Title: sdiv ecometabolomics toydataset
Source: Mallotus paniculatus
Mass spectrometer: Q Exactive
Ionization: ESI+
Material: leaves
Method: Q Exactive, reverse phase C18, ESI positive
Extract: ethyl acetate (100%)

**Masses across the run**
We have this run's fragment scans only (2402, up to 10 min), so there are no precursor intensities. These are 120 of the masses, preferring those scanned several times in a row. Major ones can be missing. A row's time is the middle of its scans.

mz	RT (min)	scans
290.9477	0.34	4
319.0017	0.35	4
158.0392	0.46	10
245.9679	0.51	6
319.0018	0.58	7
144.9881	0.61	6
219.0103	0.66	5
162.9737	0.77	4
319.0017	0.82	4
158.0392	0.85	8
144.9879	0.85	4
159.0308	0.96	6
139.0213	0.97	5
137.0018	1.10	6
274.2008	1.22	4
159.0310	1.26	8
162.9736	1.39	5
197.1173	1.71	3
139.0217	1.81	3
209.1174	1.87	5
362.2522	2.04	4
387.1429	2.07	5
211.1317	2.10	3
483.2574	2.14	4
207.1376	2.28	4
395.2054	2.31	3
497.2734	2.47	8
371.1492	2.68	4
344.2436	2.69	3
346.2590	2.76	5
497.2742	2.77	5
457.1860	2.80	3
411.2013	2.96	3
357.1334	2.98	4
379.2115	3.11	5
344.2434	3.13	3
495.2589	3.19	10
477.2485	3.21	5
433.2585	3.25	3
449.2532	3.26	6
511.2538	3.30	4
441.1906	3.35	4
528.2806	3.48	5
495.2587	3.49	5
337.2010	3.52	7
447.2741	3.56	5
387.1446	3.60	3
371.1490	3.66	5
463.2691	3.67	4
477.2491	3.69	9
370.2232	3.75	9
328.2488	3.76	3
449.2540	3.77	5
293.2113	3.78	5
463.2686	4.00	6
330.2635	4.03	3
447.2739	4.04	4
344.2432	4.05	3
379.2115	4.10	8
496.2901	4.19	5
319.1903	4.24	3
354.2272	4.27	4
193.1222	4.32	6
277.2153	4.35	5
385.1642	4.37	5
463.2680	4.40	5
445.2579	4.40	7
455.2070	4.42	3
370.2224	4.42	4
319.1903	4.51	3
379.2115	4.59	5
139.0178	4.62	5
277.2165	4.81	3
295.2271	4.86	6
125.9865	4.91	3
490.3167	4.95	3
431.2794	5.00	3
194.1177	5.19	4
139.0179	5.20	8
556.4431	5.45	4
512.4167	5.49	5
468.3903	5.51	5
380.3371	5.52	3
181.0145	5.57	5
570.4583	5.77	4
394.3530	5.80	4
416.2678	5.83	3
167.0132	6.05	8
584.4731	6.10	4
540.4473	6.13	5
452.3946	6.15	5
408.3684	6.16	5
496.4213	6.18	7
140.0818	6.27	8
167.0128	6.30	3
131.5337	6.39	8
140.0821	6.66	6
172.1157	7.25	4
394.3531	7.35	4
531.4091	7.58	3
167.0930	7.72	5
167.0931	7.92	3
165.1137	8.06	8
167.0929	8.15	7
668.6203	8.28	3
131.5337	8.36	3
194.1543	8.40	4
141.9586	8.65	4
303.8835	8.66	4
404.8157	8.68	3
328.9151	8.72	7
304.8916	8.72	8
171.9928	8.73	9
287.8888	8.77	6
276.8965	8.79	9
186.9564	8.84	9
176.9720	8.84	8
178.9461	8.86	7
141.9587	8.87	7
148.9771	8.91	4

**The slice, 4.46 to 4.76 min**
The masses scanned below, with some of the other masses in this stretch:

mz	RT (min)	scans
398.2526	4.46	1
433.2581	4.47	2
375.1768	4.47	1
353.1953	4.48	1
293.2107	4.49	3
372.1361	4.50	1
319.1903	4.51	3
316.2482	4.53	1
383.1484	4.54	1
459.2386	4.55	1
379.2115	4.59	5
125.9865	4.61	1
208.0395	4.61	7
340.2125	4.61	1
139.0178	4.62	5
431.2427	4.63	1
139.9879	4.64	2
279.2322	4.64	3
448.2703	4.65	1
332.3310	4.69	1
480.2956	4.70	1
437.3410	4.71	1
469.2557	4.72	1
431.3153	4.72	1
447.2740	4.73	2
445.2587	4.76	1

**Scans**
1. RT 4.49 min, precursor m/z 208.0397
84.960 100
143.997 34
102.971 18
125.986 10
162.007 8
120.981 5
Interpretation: Reads as calcium adduct ion (CaC7H10N3O2+). Estimated probability 0.80.

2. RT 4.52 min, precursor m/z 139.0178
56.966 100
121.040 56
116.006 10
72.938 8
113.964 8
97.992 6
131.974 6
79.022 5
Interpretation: Reads as calcium adduct ion (CaC4H7N2O+). Estimated probability 0.92.

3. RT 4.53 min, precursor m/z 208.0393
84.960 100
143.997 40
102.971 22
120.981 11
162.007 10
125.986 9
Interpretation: Reads as calcium adduct ion (CaC7H10N3O2+). Estimated probability 0.80.

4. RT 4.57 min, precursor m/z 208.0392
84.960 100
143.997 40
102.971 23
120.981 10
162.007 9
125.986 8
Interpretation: Reads as calcium adduct ion (CaC7H10N3O2+). Estimated probability 0.80.

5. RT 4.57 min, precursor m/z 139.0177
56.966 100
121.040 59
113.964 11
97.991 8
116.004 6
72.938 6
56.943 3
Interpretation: Reads as calcium adduct ion (CaC4H7N2O+). Estimated probability 0.92.

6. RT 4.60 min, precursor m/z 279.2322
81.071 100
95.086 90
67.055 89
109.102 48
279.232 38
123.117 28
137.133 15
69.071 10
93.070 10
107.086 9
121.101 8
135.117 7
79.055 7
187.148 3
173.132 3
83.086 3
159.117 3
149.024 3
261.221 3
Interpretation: Composition C18H31O2+; not identified further. Estimated probability 1.00. Class: Fatty Acyls.
Assigned peaks:
- m/z 67.055 C5H7+
- m/z 69.071 C5H9+
- m/z 79.055 C6H7+
- m/z 81.071 C6H9+
- m/z 93.070 C7H9+
- m/z 95.086 C7H11+
- m/z 107.086 C8H11+
- m/z 109.102 C8H13+
- m/z 121.101 C9H13+
- m/z 123.117 C9H15+
- m/z 135.117 C10H15+
- m/z 137.133 C10H17+
- m/z 279.232 C18H31O2+ precursor

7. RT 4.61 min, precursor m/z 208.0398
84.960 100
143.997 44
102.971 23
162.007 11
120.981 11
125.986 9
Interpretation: Reads as calcium adduct ion (CaC7H10N3O2+). Estimated probability 0.80.

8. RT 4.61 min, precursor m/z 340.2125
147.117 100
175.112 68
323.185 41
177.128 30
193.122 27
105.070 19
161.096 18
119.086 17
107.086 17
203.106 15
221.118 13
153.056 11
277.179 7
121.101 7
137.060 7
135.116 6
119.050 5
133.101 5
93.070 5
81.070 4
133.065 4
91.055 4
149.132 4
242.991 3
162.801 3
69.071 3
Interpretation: Ion formula probably C18H30NO5+. Estimated probability 0.85.
Assigned peaks:
- m/z 81.070 C6H9+
- m/z 91.055 C7H7+
- m/z 93.070 C7H9+
- m/z 105.070 C8H9+
- m/z 107.086 C8H11+
- m/z 119.050 C8H7O+
- m/z 119.086 C9H11+
- m/z 121.101 C9H13+
- m/z 133.065 C9H9O+
- m/z 133.101 C10H13+
- m/z 135.116 C10H15+
- m/z 137.060 C8H9O2+
- m/z 147.117 C11H15+
- m/z 153.056 C8H9O3+
- m/z 161.096 C11H13O+
- m/z 175.112 C12H15O+
- m/z 177.128 C12H17O+
- m/z 193.122 C12H17O2+
- m/z 221.118 C13H17O3+
- m/z 277.179 C17H25O3+ loss of CH5NO2
- m/z 323.185 C18H27O5+ loss of NH3

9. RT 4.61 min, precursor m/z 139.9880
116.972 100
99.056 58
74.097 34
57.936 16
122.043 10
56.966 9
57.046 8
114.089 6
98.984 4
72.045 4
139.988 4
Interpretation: Likely inorganic or metal-containing ion. A better scan would help confirm this. Estimated probability 0.77.

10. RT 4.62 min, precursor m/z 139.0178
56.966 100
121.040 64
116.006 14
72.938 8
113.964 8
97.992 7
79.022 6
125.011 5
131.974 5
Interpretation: Reads as calcium adduct ion (CaC4H7N2O+). Estimated probability 0.92.

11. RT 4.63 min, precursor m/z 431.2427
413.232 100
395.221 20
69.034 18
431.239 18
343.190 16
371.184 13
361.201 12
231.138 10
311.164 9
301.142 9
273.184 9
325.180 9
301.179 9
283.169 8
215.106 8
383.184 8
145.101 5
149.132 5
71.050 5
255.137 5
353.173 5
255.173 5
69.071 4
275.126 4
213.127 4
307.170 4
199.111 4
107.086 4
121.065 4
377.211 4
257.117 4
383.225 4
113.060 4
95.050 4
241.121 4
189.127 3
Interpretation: C25H35O6+; most likely C25H34O6 as [M+H]+. No structure assigned. Estimated probability 0.84.
Assigned peaks:
- m/z 69.034 C4H5O+
- m/z 69.071 C5H9+
- m/z 71.050 C4H7O+
- m/z 145.101 C11H13+
- m/z 149.132 C11H17+
- m/z 213.127 C15H17O+
- m/z 215.106 C14H15O2+
- m/z 231.138 C15H19O2+
- m/z 255.137 C17H19O2+
- m/z 273.184 C18H25O2+
- m/z 283.169 C19H23O2+
- m/z 301.179 C19H25O3+
- m/z 311.164 C20H23O3+
- m/z 325.180 C21H25O3+
- m/z 343.190 C21H27O4+ loss of C4H8O2
- m/z 361.201 C21H29O5+ loss of C4H6O
- m/z 383.184 C23H27O5+
- m/z 395.221 C25H31O4+ loss of 2 H2O
- m/z 413.232 C25H33O5+ loss of H2O
- m/z 431.239 C25H35O6+ precursor

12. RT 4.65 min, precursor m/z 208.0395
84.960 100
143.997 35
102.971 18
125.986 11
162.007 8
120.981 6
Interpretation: Reads as calcium adduct ion (CaC7H10N3O2+). Estimated probability 0.80.

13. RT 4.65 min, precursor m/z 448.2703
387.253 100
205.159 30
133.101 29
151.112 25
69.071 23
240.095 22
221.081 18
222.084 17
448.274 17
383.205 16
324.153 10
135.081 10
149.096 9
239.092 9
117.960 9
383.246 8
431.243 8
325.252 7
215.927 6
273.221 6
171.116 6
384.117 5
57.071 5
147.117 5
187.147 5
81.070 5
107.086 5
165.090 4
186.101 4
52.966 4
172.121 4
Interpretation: Appears at about the same time as scan 11, and the two masses fit one molecule, C25H34O6, as [M+H]+ there and [M+NH4]+ here. So this ion is probably C25H38NO6+.
Assigned peaks:
- m/z 57.071 C4H9+
- m/z 69.071 C5H9+
- m/z 81.070 C6H9+
- m/z 107.086 C8H11+
- m/z 133.101 C10H13+
- m/z 135.081 C9H11O+
- m/z 147.117 C11H15+
- m/z 149.096 C10H13O+
- m/z 151.112 C10H15O+
- m/z 205.159 C14H21O+
- m/z 221.081 C12H13O4+
- m/z 239.092 C12H15O5+
- m/z 240.095 C19H12+•
- m/z 273.221 C19H29O+
- m/z 325.252 C23H33O+
- m/z 387.253 C24H35O4+ loss of CH3NO2
- m/z 431.243 C25H35O6+ loss of NH3
- m/z 448.274 C25H38NO6+ precursor

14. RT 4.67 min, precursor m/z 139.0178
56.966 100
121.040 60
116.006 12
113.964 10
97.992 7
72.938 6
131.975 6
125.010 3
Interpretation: Reads as calcium adduct ion (CaC4H7N2O+). Estimated probability 0.92.

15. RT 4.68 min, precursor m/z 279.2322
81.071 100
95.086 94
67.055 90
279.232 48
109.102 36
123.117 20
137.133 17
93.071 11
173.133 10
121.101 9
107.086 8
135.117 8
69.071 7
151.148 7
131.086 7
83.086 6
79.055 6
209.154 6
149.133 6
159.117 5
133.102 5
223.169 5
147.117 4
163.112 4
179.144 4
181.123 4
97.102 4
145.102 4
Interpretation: Composition C18H31O2+; not identified further. Estimated probability 1.00. Class: Fatty Acyls.
Assigned peaks:
- m/z 67.055 C5H7+
- m/z 69.071 C5H9+
- m/z 79.055 C6H7+
- m/z 81.071 C6H9+
- m/z 83.086 C6H11+
- m/z 93.071 C7H9+
- m/z 95.086 C7H11+
- m/z 107.086 C8H11+
- m/z 109.102 C8H13+
- m/z 121.101 C9H13+
- m/z 123.117 C9H15+
- m/z 131.086 C10H11+
- m/z 133.102 C10H13+
- m/z 135.117 C10H15+
- m/z 137.133 C10H17+
- m/z 147.117 C11H15+
- m/z 149.133 C11H17+
- m/z 151.148 C11H19+
- m/z 163.112 C11H15O+
- m/z 179.144 C12H19O+
- m/z 209.154 C13H21O2+ loss of C5H10
- m/z 223.169 C14H23O2+ loss of C4H8
- m/z 279.232 C18H31O2+ precursor

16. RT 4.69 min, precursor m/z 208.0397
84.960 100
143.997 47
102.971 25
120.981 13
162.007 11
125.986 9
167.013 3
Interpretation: Reads as calcium adduct ion (CaC7H10N3O2+). Estimated probability 0.80.

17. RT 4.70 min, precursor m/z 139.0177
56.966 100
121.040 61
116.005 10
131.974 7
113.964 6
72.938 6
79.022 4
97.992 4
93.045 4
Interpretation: Reads as calcium adduct ion (CaC4H7N2O+). Estimated probability 0.92.

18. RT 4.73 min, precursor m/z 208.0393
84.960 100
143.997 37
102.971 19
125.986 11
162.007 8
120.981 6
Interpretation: Reads as calcium adduct ion (CaC7H10N3O2+). Estimated probability 0.80.

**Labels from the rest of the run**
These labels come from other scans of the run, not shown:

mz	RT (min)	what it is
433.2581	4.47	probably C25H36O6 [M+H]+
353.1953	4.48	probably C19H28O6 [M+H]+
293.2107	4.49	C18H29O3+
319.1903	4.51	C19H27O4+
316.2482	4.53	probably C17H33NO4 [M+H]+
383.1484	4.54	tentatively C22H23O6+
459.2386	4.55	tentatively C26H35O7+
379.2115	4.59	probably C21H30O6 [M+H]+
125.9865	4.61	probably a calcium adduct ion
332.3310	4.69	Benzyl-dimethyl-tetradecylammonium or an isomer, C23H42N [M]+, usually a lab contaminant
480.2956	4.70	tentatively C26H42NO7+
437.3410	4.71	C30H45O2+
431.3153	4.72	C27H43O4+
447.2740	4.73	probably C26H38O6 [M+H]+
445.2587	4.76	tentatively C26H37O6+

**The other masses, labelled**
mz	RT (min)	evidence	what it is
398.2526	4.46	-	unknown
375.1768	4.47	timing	probably [M+Na]+ of the molecule that gives 353.1953 (C19H28O6)
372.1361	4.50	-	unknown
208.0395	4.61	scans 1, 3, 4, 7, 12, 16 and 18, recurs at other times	probably a calcium adduct ion (perhaps background, or a peak's tail)
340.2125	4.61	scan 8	tentatively C18H30NO5+
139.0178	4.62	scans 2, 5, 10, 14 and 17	probably a calcium adduct ion
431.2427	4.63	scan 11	probably C25H34O6 [M+H]+
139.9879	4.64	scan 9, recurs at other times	probably an inorganic or metal-containing ion (perhaps background, or a peak's tail)
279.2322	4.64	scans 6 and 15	C18H31O2+
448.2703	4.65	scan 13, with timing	probably [M+NH4]+ of the molecule that gives 431.2427 (C25H34O6)
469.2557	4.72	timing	probably [M+Na]+ of the molecule that gives 447.2740 (C26H38O6)

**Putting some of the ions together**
- At 4.48 min, 2 masses probably come from one molecule, C19H28O6: 353.1953 [M+H]+ and 375.1768 [M+Na]+.
- At 4.63 min, 2 masses probably come from one molecule, C25H34O6: 431.2427 [M+H]+ and 448.2703 [M+NH4]+.
- At 4.73 min, 2 masses probably come from one molecule, C26H38O6: 447.2740 [M+H]+ and 469.2557 [M+Na]+.